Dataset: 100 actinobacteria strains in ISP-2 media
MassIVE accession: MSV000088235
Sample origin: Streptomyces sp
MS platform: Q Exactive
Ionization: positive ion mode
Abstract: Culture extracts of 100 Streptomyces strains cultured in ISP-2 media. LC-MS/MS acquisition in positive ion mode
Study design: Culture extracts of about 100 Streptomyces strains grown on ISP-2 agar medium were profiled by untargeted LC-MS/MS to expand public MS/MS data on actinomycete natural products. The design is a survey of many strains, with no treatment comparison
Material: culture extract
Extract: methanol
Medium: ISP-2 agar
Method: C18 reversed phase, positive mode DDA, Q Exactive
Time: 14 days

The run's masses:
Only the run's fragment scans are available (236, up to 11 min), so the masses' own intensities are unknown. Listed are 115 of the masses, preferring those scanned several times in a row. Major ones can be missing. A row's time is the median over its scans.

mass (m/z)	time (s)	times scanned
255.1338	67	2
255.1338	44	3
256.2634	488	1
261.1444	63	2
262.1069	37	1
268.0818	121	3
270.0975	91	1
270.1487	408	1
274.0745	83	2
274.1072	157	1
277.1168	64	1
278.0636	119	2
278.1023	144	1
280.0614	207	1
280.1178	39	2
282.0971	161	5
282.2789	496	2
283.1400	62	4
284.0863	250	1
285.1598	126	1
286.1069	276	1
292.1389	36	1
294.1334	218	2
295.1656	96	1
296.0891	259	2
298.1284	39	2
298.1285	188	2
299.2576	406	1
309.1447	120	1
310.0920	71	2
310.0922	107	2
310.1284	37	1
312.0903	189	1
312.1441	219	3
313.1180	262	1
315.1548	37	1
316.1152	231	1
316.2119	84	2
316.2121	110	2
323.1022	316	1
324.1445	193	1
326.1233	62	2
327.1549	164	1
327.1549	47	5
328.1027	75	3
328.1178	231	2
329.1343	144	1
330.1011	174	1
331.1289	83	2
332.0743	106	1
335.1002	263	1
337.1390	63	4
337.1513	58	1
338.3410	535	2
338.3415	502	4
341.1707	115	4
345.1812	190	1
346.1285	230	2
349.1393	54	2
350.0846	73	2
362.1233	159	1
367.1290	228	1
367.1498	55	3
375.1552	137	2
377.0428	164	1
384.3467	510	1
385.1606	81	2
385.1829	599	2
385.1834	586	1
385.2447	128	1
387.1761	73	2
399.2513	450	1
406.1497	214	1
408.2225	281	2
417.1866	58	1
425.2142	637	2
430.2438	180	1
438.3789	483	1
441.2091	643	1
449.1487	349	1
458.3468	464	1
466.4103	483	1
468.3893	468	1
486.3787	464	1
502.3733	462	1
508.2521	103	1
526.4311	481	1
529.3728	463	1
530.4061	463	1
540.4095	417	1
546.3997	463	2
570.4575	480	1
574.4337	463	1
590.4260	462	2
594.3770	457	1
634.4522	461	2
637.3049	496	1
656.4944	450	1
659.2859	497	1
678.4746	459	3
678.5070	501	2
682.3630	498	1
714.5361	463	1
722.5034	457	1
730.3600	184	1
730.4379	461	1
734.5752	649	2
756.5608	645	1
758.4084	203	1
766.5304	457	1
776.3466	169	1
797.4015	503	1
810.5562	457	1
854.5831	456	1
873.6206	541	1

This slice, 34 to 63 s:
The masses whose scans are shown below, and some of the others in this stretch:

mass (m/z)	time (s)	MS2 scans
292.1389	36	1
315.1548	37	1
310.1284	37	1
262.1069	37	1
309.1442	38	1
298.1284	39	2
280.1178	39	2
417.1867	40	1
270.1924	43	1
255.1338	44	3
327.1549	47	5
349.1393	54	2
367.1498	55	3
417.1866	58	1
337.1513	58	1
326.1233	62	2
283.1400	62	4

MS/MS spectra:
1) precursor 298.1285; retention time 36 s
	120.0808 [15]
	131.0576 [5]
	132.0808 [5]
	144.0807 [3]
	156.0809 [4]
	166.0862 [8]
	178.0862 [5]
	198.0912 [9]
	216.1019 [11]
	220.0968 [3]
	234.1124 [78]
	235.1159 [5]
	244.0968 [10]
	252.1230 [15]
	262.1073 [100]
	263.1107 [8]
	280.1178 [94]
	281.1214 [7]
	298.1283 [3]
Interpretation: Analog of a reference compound (O=CC(NC(Cc1ccccc1)C(=O)O)C(O)C(O)C(O)CO); mass difference -30.0106, -CH2O. So [M+H]+ of C14H19NO6. The link is tentative.
Peaks:
m/z 120.0808 C8H10N+ (loss of C6H10O6)
m/z 132.0808 C9H10N+ (loss of C5H10O6)
m/z 144.0807 C10H10N+ (loss of C4H10O6)
m/z 156.0809 C11H10N+
m/z 166.0862 C9H12NO2+ (loss of C5H8O4)
m/z 178.0862 C10H12NO2+ (loss of C4H8O4)
m/z 198.0912 C13H12NO+
m/z 216.1019 C13H14NO2+
m/z 220.0968 C12H14NO3+ (loss of C2H6O3)
m/z 234.1124 C13H16NO3+ (loss of CH2O2 + H2O)
m/z 244.0968 C14H14NO3+ (loss of 3 H2O)
m/z 252.1230 C13H18NO4+ (loss of CH2O2)
m/z 262.1073 C14H16NO4+ (loss of 2 H2O)
m/z 280.1178 C14H18NO5+ (loss of H2O)
m/z 298.1283 precursor

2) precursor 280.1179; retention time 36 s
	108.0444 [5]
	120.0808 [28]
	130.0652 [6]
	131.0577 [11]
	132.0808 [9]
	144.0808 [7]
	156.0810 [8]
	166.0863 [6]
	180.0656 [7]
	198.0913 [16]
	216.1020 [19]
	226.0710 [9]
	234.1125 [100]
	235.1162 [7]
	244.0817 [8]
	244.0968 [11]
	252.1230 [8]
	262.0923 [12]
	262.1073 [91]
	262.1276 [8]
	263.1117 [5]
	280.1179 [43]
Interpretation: Appears at about the same time as scan 1, and the two masses fit one molecule, C14H19NO6, as [M+H]+ there and [M+H-H2O]+ here. So this ion is probably C14H18NO5+.
Peaks:
m/z 108.0444 C6H6NO+ (loss of C8H12O4)
m/z 120.0808 C8H10N+ (loss of C6H8O5)
m/z 130.0652 C9H8N+ (loss of C5H10O5)
m/z 132.0808 C9H10N+ (loss of C5H8O5)
m/z 144.0808 C10H10N+ (loss of C4H8O5)
m/z 156.0810 C11H10N+ (loss of C3H8O5)
m/z 166.0863 C9H12NO2+ (loss of C5H6O3)
m/z 180.0656 C9H10NO3+ (loss of C5H8O2)
m/z 198.0913 C13H12NO+
m/z 216.1020 C13H14NO2+ (loss of CH2O2 + H2O)
m/z 226.0710 C10H12NO5+ (loss of C4H6)
m/z 234.1125 C13H16NO3+ (loss of CH2O2)
m/z 244.0968 C14H14NO3+ (loss of 2 H2O)
m/z 252.1230 C13H18NO4+ (loss of CO)
m/z 262.1073 C14H16NO4+ (loss of H2O)
m/z 280.1179 precursor

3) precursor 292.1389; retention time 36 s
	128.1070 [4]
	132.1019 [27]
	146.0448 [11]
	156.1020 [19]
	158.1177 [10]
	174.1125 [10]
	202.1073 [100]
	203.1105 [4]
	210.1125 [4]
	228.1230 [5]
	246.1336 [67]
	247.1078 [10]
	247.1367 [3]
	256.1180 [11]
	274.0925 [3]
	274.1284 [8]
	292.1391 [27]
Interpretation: Likely formula C12H21NO7 ([M+H]+, ion C12H22NO7+). (p = 0.97).
Possible structures for C12H21NO7 [M+H]+ (probability):
15% CC(C)CC(N=CC1(O)OCC(O)C(O)C1O)C(=O)O
4% CC(C)CC(NC(=O)C(=O)CC(O)C(O)CO)C(=O)O (in silico)
81% other
Peaks:
m/z 132.1019 C6H14NO2+ (loss of C6H8O5)
m/z 146.0448 C5H8NO4+ (loss of C7H14O3)
m/z 156.1020 C8H14NO2+ (loss of C4H8O5)
m/z 158.1177 C8H16NO2+ (loss of C4H6O5)
m/z 174.1125 C8H16NO3+ (loss of C4H6O4)
m/z 202.1073 C9H16NO4+ (loss of C3H6O3)
m/z 228.1230 C11H18NO4+ (loss of CH2O2 + H2O)
m/z 246.1336 C11H20NO5+ (loss of CH2O2)
m/z 256.1180 C12H18NO5+ (loss of 2 H2O)
m/z 274.1284 C12H20NO6+ (loss of H2O)
m/z 292.1391 precursor

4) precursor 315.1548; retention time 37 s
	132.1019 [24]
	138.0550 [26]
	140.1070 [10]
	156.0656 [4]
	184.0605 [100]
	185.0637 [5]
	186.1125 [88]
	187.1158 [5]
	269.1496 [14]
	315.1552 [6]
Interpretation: Likely formula C14H22N2O6 ([M+H]+, ion C14H23N2O6+). (p = 0.86).
Possible structures for C14H22N2O6 [M+H]+ (probability):
11% CCC(C)C(NC(=O)CCN1C(=O)CCC1C(=O)O)C(=O)O (in silico)
4% CC(C)CC(NC(=O)CCN1C(=O)CCC1C(=O)O)C(=O)O (in silico)
85% other
Peaks:
m/z 132.1019 C6H14NO2+ (loss of C8H9NO4)
m/z 138.0550 C7H8NO2+ (loss of C7H15NO4)
m/z 140.1070 C8H14NO+ (loss of C6H9NO5)
m/z 156.0656 C7H10NO3+ (loss of C7H13NO3)
m/z 184.0605 C8H10NO4+ (loss of C6H13NO2)
m/z 186.1125 C9H16NO3+ (loss of C5H7NO3)
m/z 269.1496 C13H21N2O4+ (loss of CH2O2)
m/z 315.1552 precursor

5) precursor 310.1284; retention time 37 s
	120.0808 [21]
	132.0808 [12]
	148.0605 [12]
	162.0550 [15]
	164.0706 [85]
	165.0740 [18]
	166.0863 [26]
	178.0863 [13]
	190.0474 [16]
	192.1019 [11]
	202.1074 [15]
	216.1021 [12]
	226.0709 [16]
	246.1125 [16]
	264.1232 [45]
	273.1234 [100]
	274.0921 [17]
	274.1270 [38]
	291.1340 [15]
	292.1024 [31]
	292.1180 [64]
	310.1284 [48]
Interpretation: Likely formula C15H19NO6 ([M+H]+, ion C15H20NO6+). (p = 0.71).
Peaks:
m/z 120.0808 C8H10N+ (loss of C7H10O6)
m/z 132.0808 C9H10N+ (loss of C6H10O6)
m/z 148.0605 C5H10NO4+ (loss of C10H10O2)
m/z 162.0550 C9H8NO2+ (loss of C6H12O4)
m/z 164.0706 C9H10NO2+ (loss of C6H10O4)
m/z 166.0863 C9H12NO2+ (loss of C6H8O4)
m/z 178.0863 C10H12NO2+ (loss of C5H8O4)
m/z 192.1019 C11H14NO2+ (loss of C4H6O4)
m/z 202.1074 C9H16NO4+ (loss of C6H4O2)
m/z 216.1021 C13H14NO2+ (loss of C2H6O4)
m/z 226.0709 C10H12NO5+ (loss of C5H8O)
m/z 246.1125 C14H16NO3+ (loss of CH2O2 + H2O)
m/z 264.1232 C14H18NO4+ (loss of CH2O2)
m/z 292.1180 C15H18NO5+ (loss of H2O)
m/z 310.1284 precursor

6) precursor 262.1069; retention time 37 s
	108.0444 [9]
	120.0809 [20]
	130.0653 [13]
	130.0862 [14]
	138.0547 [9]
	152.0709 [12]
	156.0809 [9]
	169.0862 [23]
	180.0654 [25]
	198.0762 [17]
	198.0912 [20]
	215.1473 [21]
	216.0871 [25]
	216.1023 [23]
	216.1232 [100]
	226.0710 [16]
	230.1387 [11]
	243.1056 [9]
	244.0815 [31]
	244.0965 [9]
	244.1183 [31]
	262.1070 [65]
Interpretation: Ion formula C14H16NO4+; adduct and structure open. This ion alone may not settle the call.

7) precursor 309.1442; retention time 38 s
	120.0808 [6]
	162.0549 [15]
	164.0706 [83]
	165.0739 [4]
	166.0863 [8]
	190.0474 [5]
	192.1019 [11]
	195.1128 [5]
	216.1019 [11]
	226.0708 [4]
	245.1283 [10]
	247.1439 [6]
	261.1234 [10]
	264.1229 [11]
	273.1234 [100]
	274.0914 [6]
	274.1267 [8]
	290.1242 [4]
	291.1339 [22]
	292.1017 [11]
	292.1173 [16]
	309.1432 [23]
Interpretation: Ion formula C15H21N2O5+; adduct and structure open. (p = 0.97).
Peaks:
m/z 120.0808 C8H10N+ (loss of C7H11NO5)
m/z 162.0549 C9H8NO2+ (loss of C6H13NO3)
m/z 164.0706 C9H10NO2+ (loss of C6H11NO3)
m/z 166.0863 C9H12NO2+ (loss of C6H9NO3)
m/z 192.1019 C11H14NO2+ (loss of C4H7NO3)
m/z 195.1128 C10H15N2O2+ (loss of C5H6O3)
m/z 216.1019 C13H14NO2+ (loss of C2H7NO3)
m/z 226.0708 C10H12NO5+ (loss of C5H9N)
m/z 245.1283 C14H17N2O2+ (loss of CH2O2 + H2O)
m/z 247.1439 C14H19N2O2+ (loss of CH2O3)
m/z 261.1234 C14H17N2O3+ (loss of CH4O2)
m/z 264.1229 C14H18NO4+ (loss of CH3NO)
m/z 273.1234 C15H17N2O3+ (loss of 2 H2O)
m/z 291.1339 C15H19N2O4+ (loss of H2O)
m/z 292.1173 C15H18NO5+ (loss of NH3)
m/z 309.1432 precursor

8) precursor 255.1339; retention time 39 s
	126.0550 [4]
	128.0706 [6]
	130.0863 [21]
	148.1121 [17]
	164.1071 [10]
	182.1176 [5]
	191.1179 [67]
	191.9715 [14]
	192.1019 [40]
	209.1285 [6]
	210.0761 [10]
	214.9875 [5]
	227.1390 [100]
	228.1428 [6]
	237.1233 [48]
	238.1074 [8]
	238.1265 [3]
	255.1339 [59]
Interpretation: Ion formula C12H19N2O4+; adduct and structure open. (p = 0.98). Likely class: Carboxylic acids and derivatives.
Peaks:
m/z 126.0550 C6H8NO2+ (loss of C6H11NO2)
m/z 128.0706 C6H10NO2+ (loss of C6H9NO2)
m/z 130.0863 C6H12NO2+ (loss of C6H7NO2)
m/z 148.1121 C10H14N+ (loss of C2H5NO4)
m/z 164.1071 C10H14NO+ (loss of C2H5NO3)
m/z 182.1176 C10H16NO2+ (loss of C2H3NO2)
m/z 191.1179 C11H15N2O+ (loss of CH2O2 + H2O)
m/z 192.1019 C11H14NO2+ (loss of CH5NO2)
m/z 209.1285 C11H17N2O2+ (loss of CH2O2)
m/z 210.0761 C10H12NO4+ (loss of C2H7N)
m/z 227.1390 C11H19N2O3+ (loss of CO)
m/z 237.1233 C12H17N2O3+ (loss of H2O)
m/z 238.1074 C12H16NO4+ (loss of NH3)
m/z 255.1339 precursor

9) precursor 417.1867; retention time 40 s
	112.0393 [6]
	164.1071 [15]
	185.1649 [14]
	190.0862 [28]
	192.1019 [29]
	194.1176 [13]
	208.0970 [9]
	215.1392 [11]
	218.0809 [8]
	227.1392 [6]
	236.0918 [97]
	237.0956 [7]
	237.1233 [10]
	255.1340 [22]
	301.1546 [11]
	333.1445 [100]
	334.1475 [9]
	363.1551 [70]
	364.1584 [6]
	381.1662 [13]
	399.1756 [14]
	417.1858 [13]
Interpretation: Likely formula C18H28N2O9 ([M+H]+, ion C18H29N2O9+). (p = 0.91).
Peaks:
m/z 112.0393 C5H6NO2+
m/z 164.1071 C10H14NO+
m/z 185.1649 C10H21N2O+
m/z 190.0862 C11H12NO2+
m/z 192.1019 C11H14NO2+
m/z 194.1176 C11H16NO2+
m/z 208.0970 C11H14NO3+
m/z 215.1392 C10H19N2O3+
m/z 218.0809 C12H12NO3+
m/z 227.1392 C11H19N2O3+ (loss of C7H10O6)
m/z 236.0918 C12H14NO4+ (loss of C6H15NO5)
m/z 237.1233 C12H17N2O3+ (loss of C6H12O6)
m/z 255.1340 C12H19N2O4+ (loss of C6H10O5)
m/z 301.1546 C17H21N2O3+
m/z 333.1445 C17H21N2O5+
m/z 363.1551 C18H23N2O6+ (loss of 3 H2O)
m/z 381.1662 C18H25N2O7+ (loss of 2 H2O)
m/z 399.1756 C18H27N2O8+ (loss of H2O)
m/z 417.1858 precursor

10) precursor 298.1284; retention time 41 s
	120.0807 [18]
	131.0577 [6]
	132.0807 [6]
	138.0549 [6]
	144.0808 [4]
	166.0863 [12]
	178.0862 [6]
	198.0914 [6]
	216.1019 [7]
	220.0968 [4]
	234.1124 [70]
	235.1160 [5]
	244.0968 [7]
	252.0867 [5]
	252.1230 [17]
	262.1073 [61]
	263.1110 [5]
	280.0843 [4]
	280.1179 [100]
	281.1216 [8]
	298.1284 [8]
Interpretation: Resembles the [M+H]+ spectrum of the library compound (O=CC(NC(Cc1ccccc1)C(=O)O)C(O)C(O)C(O)CO, m/z 328.1391); the precursor differs by -CH2O. Likely C14H19NO6, observed as [M+H]+. The formula is firmer than the structure.
Peaks:
m/z 120.0807 C8H10N+ (loss of C6H10O6)
m/z 132.0807 C9H10N+ (loss of C5H10O6)
m/z 144.0808 C10H10N+ (loss of C4H10O6)
m/z 166.0863 C9H12NO2+ (loss of C5H8O4)
m/z 178.0862 C10H12NO2+ (loss of C4H8O4)
m/z 198.0914 C13H12NO+
m/z 216.1019 C13H14NO2+
m/z 220.0968 C12H14NO3+ (loss of C2H6O3)
m/z 234.1124 C13H16NO3+ (loss of CH2O2 + H2O)
m/z 244.0968 C14H14NO3+ (loss of 3 H2O)
m/z 252.1230 C13H18NO4+ (loss of CH2O2)
m/z 262.1073 C14H16NO4+ (loss of 2 H2O)
m/z 280.1179 C14H18NO5+ (loss of H2O)
m/z 298.1284 precursor

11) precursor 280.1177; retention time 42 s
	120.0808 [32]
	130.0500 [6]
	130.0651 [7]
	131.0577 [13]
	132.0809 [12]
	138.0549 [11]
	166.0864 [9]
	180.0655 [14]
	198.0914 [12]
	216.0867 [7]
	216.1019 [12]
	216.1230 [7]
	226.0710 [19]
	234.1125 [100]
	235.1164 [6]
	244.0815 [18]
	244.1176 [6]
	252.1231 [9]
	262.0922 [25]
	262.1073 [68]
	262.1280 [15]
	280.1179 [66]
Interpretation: Appears at about the same time as scan 1, and together they fit one molecule, C14H19NO6, as [M+H]+ there and [M+H-H2O]+ here. So this ion is probably C14H18NO5+.
Peaks:
m/z 120.0808 C8H10N+ (loss of C6H8O5)
m/z 130.0500 C5H8NO3+ (loss of C9H10O2)
m/z 130.0651 C9H8N+ (loss of C5H10O5)
m/z 132.0809 C9H10N+ (loss of C5H8O5)
m/z 138.0549 C7H8NO2+ (loss of C7H10O3)
m/z 166.0864 C9H12NO2+ (loss of C5H6O3)
m/z 180.0655 C9H10NO3+ (loss of C5H8O2)
m/z 198.0914 C13H12NO+
m/z 216.0867 C9H14NO5+ (loss of C5H4)
m/z 216.1019 C13H14NO2+ (loss of CH2O2 + H2O)
m/z 226.0710 C10H12NO5+ (loss of C4H6)
m/z 234.1125 C13H16NO3+ (loss of CH2O2)
m/z 252.1231 C13H18NO4+ (loss of CO)
m/z 262.1073 C14H16NO4+ (loss of H2O)
m/z 280.1179 precursor

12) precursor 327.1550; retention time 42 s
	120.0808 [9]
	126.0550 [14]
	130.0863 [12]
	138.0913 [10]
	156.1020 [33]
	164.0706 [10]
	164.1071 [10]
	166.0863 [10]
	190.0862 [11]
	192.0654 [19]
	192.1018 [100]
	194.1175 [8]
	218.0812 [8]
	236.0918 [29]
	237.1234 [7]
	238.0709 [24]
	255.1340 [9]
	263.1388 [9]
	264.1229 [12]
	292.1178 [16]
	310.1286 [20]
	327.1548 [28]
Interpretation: Ion formula C15H23N2O6+; adduct and structure open. (p = 0.99).
Peaks:
m/z 120.0808 C8H10N+
m/z 126.0550 C6H8NO2+
m/z 130.0863 C6H12NO2+ (loss of C9H11NO4)
m/z 138.0913 C8H12NO+ (loss of C7H11NO5)
m/z 156.1020 C8H14NO2+ (loss of C7H9NO4)
m/z 164.0706 C9H10NO2+ (loss of C6H13NO4)
m/z 164.1071 C10H14NO+ (loss of C5H9NO5)
m/z 166.0863 C9H12NO2+ (loss of C6H11NO4)
m/z 190.0862 C11H12NO2+ (loss of C4H11NO4)
m/z 192.0654 C10H10NO3+ (loss of C5H13NO3)
m/z 192.1018 C11H14NO2+ (loss of C4H9NO4)
m/z 194.1175 C11H16NO2+ (loss of C4H7NO4)
m/z 218.0812 C12H12NO3+
m/z 236.0918 C12H14NO4+ (loss of C3H9NO2)
m/z 237.1234 C12H17N2O3+ (loss of C3H6O3)
m/z 238.0709 C11H12NO5+ (loss of C4H11NO)
m/z 255.1340 C12H19N2O4+ (loss of C3H4O2)
m/z 263.1388 C14H19N2O3+ (loss of CH2O2 + H2O)
m/z 264.1229 C14H18NO4+ (loss of CH5NO2)
m/z 292.1178 C15H18NO5+ (loss of H2O + NH3)
m/z 310.1286 C15H20NO6+ (loss of NH3)
m/z 327.1548 precursor

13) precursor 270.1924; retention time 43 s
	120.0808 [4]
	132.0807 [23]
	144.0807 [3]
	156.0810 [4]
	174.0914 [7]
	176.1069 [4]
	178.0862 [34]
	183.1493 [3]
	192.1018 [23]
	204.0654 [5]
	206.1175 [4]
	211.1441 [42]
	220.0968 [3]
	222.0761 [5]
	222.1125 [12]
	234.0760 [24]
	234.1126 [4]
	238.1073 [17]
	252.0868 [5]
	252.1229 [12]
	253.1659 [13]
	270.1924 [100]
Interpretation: Ion formula C12H24N5O2+; adduct and structure open. A better scan would help confirm this.

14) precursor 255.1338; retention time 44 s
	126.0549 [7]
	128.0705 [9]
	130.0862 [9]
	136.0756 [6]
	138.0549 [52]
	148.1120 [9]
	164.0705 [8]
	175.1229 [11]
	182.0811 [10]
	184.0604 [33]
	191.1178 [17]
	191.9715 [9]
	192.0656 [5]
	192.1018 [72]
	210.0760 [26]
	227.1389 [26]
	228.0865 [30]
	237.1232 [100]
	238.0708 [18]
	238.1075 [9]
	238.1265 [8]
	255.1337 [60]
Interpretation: Ion formula C12H19N2O4+; adduct and structure open. (p = 1.00).
Peaks:
m/z 126.0549 C6H8NO2+ (loss of C6H11NO2)
m/z 128.0705 C6H10NO2+ (loss of C6H9NO2)
m/z 130.0862 C6H12NO2+ (loss of C6H7NO2)
m/z 136.0756 C8H10NO+ (loss of C4H9NO3)
m/z 138.0549 C7H8NO2+ (loss of C5H11NO2)
m/z 148.1120 C10H14N+ (loss of C2H5NO4)
m/z 164.0705 C9H10NO2+ (loss of C3H9NO2)
m/z 175.1229 C11H15N2+ (loss of CH4O4)
m/z 182.0811 C9H12NO3+ (loss of C3H7NO)
m/z 184.0604 C8H10NO4+ (loss of C4H9N)
m/z 191.1178 C11H15N2O+ (loss of CH2O2 + H2O)
m/z 192.0656 C10H10NO3+
m/z 192.1018 C11H14NO2+ (loss of CH5NO2)
m/z 210.0760 C10H12NO4+ (loss of C2H7N)
m/z 227.1389 C11H19N2O3+ (loss of CO)
m/z 237.1232 C12H17N2O3+ (loss of H2O)
m/z 238.1075 C12H16NO4+ (loss of NH3)
m/z 255.1337 precursor

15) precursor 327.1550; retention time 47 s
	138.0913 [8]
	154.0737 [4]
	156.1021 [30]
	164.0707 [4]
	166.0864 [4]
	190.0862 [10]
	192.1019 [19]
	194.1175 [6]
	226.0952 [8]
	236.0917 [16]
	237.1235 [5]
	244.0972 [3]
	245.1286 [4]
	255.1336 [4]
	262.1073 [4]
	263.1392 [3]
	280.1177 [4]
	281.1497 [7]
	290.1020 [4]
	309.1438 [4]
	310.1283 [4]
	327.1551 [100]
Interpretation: Likely formula C15H22N2O6 ([M+H]+, ion C15H23N2O6+). (p = 0.83).
Possible structures for C15H22N2O6 [M+H]+ (probability):
8% NCCCCC(NC(Cc1ccc(O)c(O)c1)C(=O)O)C(=O)O (in silico)
5% NC(CCCCNC(Cc1ccc(O)c(O)c1)C(=O)O)C(=O)O (in silico)
87% other
Peaks:
m/z 138.0913 C8H12NO+ (loss of C7H11NO5)
m/z 154.0737 C7H10N2O2+•
m/z 156.1021 C8H14NO2+ (loss of C7H9NO4)
m/z 164.0707 C9H10NO2+ (loss of C6H13NO4)
m/z 166.0864 C9H12NO2+ (loss of C6H11NO4)
m/z 190.0862 C11H12NO2+ (loss of C4H11NO4)
m/z 192.1019 C11H14NO2+ (loss of C4H9NO4)
m/z 194.1175 C11H16NO2+ (loss of C4H7NO4)
m/z 226.0952 C10H14N2O4+•
m/z 236.0917 C12H14NO4+ (loss of C3H9NO2)
m/z 237.1235 C12H17N2O3+ (loss of C3H6O3)
m/z 244.0972 C14H14NO3+
m/z 245.1286 C14H17N2O2+
m/z 255.1336 C12H19N2O4+ (loss of C3H4O2)
m/z 262.1073 C14H16NO4+
m/z 263.1392 C14H19N2O3+ (loss of CH2O2 + H2O)
m/z 280.1177 C14H18NO5+ (loss of CH5NO)
m/z 281.1497 C14H21N2O4+ (loss of CH2O2)
m/z 309.1438 C15H21N2O5+ (loss of H2O)
m/z 310.1283 C15H20NO6+ (loss of NH3)
m/z 327.1551 precursor

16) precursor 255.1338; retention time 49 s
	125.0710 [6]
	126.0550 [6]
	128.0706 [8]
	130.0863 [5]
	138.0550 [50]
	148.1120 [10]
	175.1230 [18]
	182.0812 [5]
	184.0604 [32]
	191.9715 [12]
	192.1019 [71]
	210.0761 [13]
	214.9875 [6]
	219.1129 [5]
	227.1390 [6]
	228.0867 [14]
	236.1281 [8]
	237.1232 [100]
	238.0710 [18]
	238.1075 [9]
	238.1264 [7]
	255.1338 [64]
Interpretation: Likely formula C12H18N2O4 ([M+H]+, ion C12H19N2O4+). (p = 0.86).
Peaks:
m/z 125.0710 C6H9N2O+ (loss of C6H10O3)
m/z 126.0550 C6H8NO2+ (loss of C6H11NO2)
m/z 128.0706 C6H10NO2+ (loss of C6H9NO2)
m/z 130.0863 C6H12NO2+ (loss of C6H7NO2)
m/z 138.0550 C7H8NO2+ (loss of C5H11NO2)
m/z 148.1120 C10H14N+ (loss of C2H5NO4)
m/z 175.1230 C11H15N2+ (loss of CH4O4)
m/z 182.0812 C9H12NO3+ (loss of C3H7NO)
m/z 184.0604 C8H10NO4+ (loss of C4H9N)
m/z 192.1019 C11H14NO2+ (loss of CH5NO2)
m/z 210.0761 C10H12NO4+ (loss of C2H7N)
m/z 219.1129 C12H15N2O2+ (loss of 2 H2O)
m/z 227.1390 C11H19N2O3+ (loss of CO)
m/z 237.1232 C12H17N2O3+ (loss of H2O)
m/z 238.1075 C12H16NO4+ (loss of NH3)
m/z 255.1338 precursor

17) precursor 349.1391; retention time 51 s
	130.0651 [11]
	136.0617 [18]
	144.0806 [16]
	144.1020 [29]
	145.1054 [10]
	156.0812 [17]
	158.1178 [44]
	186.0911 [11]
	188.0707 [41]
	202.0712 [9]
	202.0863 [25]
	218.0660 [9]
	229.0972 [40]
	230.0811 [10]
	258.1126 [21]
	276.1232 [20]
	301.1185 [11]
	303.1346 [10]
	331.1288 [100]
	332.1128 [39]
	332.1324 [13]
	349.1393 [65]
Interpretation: Ion formula C17H21N2O6+; adduct and structure open. (p = 1.00).
Peaks:
m/z 130.0651 C9H8N+
m/z 144.0806 C10H10N+
m/z 144.1020 C7H14NO2+
m/z 156.0812 C11H10N+ (loss of C6H11NO6)
m/z 158.1178 C8H16NO2+ (loss of C9H5NO4)
m/z 186.0911 C12H12NO+ (loss of C5H9NO5)
m/z 188.0707 C11H10NO2+ (loss of C6H11NO4)
m/z 202.0712 C8H12NO5+ (loss of C9H9NO)
m/z 202.0863 C12H12NO2+ (loss of C5H9NO4)
m/z 218.0660 C8H12NO6+ (loss of C9H9N)
m/z 229.0972 C13H13N2O2+ (loss of C4H8O4)
m/z 230.0811 C13H12NO3+ (loss of C4H9NO3)
m/z 258.1126 C15H16NO3+ (loss of C2H5NO3)
m/z 276.1232 C15H18NO4+ (loss of C2H3NO2)
m/z 301.1185 C16H17N2O4+ (loss of CH4O2)
m/z 303.1346 C16H19N2O4+ (loss of CH2O2)
m/z 331.1288 C17H19N2O5+ (loss of H2O)
m/z 332.1128 C17H18NO6+ (loss of NH3)
m/z 349.1393 precursor

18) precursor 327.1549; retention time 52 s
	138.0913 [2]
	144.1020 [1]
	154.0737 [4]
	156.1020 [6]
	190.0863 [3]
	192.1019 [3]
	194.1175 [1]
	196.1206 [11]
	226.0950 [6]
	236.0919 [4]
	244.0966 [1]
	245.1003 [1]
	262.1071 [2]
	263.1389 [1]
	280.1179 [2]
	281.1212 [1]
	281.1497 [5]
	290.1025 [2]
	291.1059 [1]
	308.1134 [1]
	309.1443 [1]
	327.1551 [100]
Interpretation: Ion formula C15H23N2O6+; adduct and structure open. (p = 0.91).
Peaks:
m/z 138.0913 C8H12NO+ (loss of C7H11NO5)
m/z 144.1020 C7H14NO2+ (loss of C8H9NO4)
m/z 154.0737 C7H10N2O2+•
m/z 156.1020 C8H14NO2+ (loss of C7H9NO4)
m/z 190.0863 C11H12NO2+ (loss of C4H11NO4)
m/z 192.1019 C11H14NO2+ (loss of C4H9NO4)
m/z 194.1175 C11H16NO2+ (loss of C4H7NO4)
m/z 196.1206 C10H16N2O2+•
m/z 226.0950 C10H14N2O4+•
m/z 236.0919 C12H14NO4+ (loss of C3H9NO2)
m/z 244.0966 C14H14NO3+
m/z 262.1071 C14H16NO4+
m/z 263.1389 C14H19N2O3+ (loss of CH2O2 + H2O)
m/z 280.1179 C14H18NO5+ (loss of CH5NO)
m/z 281.1497 C14H21N2O4+ (loss of CH2O2)
m/z 309.1443 C15H21N2O5+ (loss of H2O)
m/z 327.1551 precursor

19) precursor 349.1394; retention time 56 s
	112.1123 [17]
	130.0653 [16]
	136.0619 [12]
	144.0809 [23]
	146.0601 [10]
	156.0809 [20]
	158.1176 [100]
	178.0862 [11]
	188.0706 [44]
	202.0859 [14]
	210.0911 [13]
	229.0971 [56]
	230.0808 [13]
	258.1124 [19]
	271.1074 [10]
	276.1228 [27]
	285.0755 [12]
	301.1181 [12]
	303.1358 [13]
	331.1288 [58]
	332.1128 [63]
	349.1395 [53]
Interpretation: Ion formula C17H21N2O6+; adduct and structure open. (p = 1.00). Likely class: Carboxylic acids and derivatives.
Peaks:
m/z 112.1123 C7H14N+
m/z 130.0653 C9H8N+
m/z 144.0809 C10H10N+
m/z 146.0601 C9H8NO+
m/z 156.0809 C11H10N+ (loss of C6H11NO6)
m/z 158.1176 C8H16NO2+ (loss of C9H5NO4)
m/z 178.0862 C10H12NO2+ (loss of C7H9NO4)
m/z 188.0706 C11H10NO2+ (loss of C6H11NO4)
m/z 202.0859 C12H12NO2+ (loss of C5H9NO4)
m/z 210.0911 C14H12NO+ (loss of C3H9NO5)
m/z 229.0971 C13H13N2O2+ (loss of C4H8O4)
m/z 230.0808 C13H12NO3+ (loss of C4H9NO3)
m/z 258.1124 C15H16NO3+ (loss of C2H5NO3)
m/z 271.1074 C15H15N2O3+ (loss of C2H6O3)
m/z 276.1228 C15H18NO4+ (loss of C2H3NO2)
m/z 285.0755 C16H13O5+
m/z 301.1181 C16H17N2O4+ (loss of CH4O2)
m/z 331.1288 C17H19N2O5+ (loss of H2O)
m/z 332.1128 C17H18NO6+ (loss of NH3)
m/z 349.1395 precursor

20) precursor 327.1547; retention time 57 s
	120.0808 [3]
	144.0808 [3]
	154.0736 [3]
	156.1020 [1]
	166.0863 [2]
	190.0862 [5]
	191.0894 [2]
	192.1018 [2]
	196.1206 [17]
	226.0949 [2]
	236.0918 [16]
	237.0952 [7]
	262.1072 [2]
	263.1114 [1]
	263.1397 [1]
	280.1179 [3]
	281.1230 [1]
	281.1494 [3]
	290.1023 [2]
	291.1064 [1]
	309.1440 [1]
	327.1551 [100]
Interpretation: Ion formula C15H23N2O6+; adduct and structure open. (p = 0.91).
Peaks:
m/z 120.0808 C8H10N+
m/z 144.0808 C10H10N+ (loss of C5H13NO6)
m/z 154.0736 C7H10N2O2+•
m/z 156.1020 C8H14NO2+ (loss of C7H9NO4)
m/z 166.0863 C9H12NO2+ (loss of C6H11NO4)
m/z 190.0862 C11H12NO2+ (loss of C4H11NO4)
m/z 192.1018 C11H14NO2+ (loss of C4H9NO4)
m/z 196.1206 C10H16N2O2+•
m/z 226.0949 C10H14N2O4+•
m/z 236.0918 C12H14NO4+ (loss of C3H9NO2)
m/z 262.1072 C14H16NO4+
m/z 263.1397 C14H19N2O3+ (loss of CH2O2 + H2O)
m/z 280.1179 C14H18NO5+ (loss of CH5NO)
m/z 281.1494 C14H21N2O4+ (loss of CH2O2)
m/z 309.1440 C15H21N2O5+ (loss of H2O)
m/z 327.1551 precursor

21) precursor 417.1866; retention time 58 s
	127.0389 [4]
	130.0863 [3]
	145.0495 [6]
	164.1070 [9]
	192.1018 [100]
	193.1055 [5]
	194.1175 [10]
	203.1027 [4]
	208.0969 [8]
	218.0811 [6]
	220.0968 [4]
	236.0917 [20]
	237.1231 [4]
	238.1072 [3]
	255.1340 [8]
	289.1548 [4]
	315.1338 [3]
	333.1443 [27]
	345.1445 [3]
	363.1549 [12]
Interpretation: Likely formula C18H28N2O9 ([M+H]+, ion C18H29N2O9+). (p = 0.93).
Peaks:
m/z 145.0495 C6H9O4+
m/z 164.1070 C10H14NO+
m/z 192.1018 C11H14NO2+
m/z 194.1175 C11H16NO2+
m/z 208.0969 C11H14NO3+
m/z 218.0811 C12H12NO3+
m/z 236.0917 C12H14NO4+ (loss of C6H15NO5)
m/z 237.1231 C12H17N2O3+ (loss of C6H12O6)
m/z 255.1340 C12H19N2O4+ (loss of C6H10O5)
m/z 289.1548 C16H21N2O3+
m/z 333.1443 C17H21N2O5+
m/z 363.1549 C18H23N2O6+ (loss of 3 H2O)

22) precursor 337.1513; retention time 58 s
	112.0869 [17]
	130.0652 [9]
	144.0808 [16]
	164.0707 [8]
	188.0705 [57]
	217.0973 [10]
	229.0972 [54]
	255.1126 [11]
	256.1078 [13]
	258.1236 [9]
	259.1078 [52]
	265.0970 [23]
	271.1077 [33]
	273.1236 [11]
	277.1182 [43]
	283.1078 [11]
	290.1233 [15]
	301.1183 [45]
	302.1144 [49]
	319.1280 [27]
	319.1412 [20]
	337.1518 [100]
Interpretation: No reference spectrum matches. Ranked ion formulas (unconfirmed): C15H21N4O5+ 0.12. Precursor loses H2O to 319.1412, H2O + NH3 to 302.1144. Fragments with one fitting formula: 144.0808 C10H10N+, 130.0652 C9H8N+, 112.0869 C5H10N3+. Commonly read as 130.0652 (indole methylene), though other structures fit.

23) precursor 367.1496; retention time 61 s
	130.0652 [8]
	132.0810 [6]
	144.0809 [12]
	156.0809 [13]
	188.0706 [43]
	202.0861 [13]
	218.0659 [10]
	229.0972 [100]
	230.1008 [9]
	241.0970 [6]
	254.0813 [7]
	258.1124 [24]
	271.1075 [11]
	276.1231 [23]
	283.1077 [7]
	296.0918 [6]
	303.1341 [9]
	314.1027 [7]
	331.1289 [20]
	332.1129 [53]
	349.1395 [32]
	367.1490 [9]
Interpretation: [M+H]+ of C17H22N2O7; probably 1-beta-D-Glucopyranosyl-L-tryptophan, NC(Cc1cn(C2OC(CO)C(O)C(O)C2O)c2ccccc12)C(=O)O or a near isomer. (p = 0.84).
Peaks:
m/z 130.0652 C9H8N+
m/z 132.0810 C9H10N+
m/z 144.0809 C10H10N+
m/z 156.0809 C11H10N+
m/z 188.0706 C11H10NO2+ (loss of C6H13NO5)
m/z 202.0861 C12H12NO2+ (loss of C5H11NO5)
m/z 218.0659 C8H12NO6+ (loss of C9H11NO)
m/z 229.0972 C13H13N2O2+ (loss of C4H10O5)
m/z 241.0970 C14H13N2O2+
m/z 254.0813 C15H12NO3+
m/z 258.1124 C15H16NO3+ (loss of C2H7NO4)
m/z 271.1075 C15H15N2O3+
m/z 276.1231 C15H18NO4+ (loss of C2H5NO3)
m/z 283.1077 C16H15N2O3+
m/z 296.0918 C17H14NO4+
m/z 303.1341 C16H19N2O4+ (loss of CH2O2 + H2O)
m/z 314.1027 C17H16NO5+ (loss of 2 H2O + NH3)
m/z 331.1289 C17H19N2O5+ (loss of 2 H2O)
m/z 332.1129 C17H18NO6+ (loss of H2O + NH3)
m/z 349.1395 C17H21N2O6+ (loss of H2O)
m/z 367.1490 precursor

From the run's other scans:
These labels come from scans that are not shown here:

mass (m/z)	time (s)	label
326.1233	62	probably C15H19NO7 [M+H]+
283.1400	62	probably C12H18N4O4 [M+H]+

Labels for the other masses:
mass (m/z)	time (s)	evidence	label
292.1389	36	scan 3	probably C12H21NO7 [M+H]+
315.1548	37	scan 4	probably C14H22N2O6 [M+H]+
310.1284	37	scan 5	probably C15H19NO6 [M+H]+
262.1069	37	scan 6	probably C14H16NO4+
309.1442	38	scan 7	C15H21N2O5+
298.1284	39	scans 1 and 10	probably C14H19NO6 [M+H]+
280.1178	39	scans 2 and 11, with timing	probably [M+H-H2O]+ of the molecule that gives 298.1284 (C14H19NO6)
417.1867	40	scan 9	probably C18H28N2O9 [M+H]+
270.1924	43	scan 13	probably C12H24N5O2+
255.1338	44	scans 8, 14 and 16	probably C12H18N2O4 [M+H]+
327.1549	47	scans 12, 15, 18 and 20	probably C15H22N2O6 [M+H]+
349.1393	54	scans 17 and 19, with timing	probably [M+H-H2O]+ of the molecule that gives 367.1498 (likely 1-beta-D-Glucopyranosyl-L-tryptophan or an isomer)
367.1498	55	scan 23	likely 1-beta-D-Glucopyranosyl-L-tryptophan or an isomer, C17H22N2O7 [M+H]+
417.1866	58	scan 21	probably C18H28N2O9 [M+H]+
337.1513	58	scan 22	unassigned

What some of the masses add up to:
- At 39 s, 2 masses probably come from one molecule, C14H19NO6: 298.1284 [M+H]+ and 280.1178 [M+H-H2O]+.
- At 55 s, 2 masses probably come from one molecule, likely 1-beta-D-Glucopyranosyl-L-tryptophan or an isomer (C17H22N2O7): 367.1498 [M+H]+ and 349.1393 [M+H-H2O]+.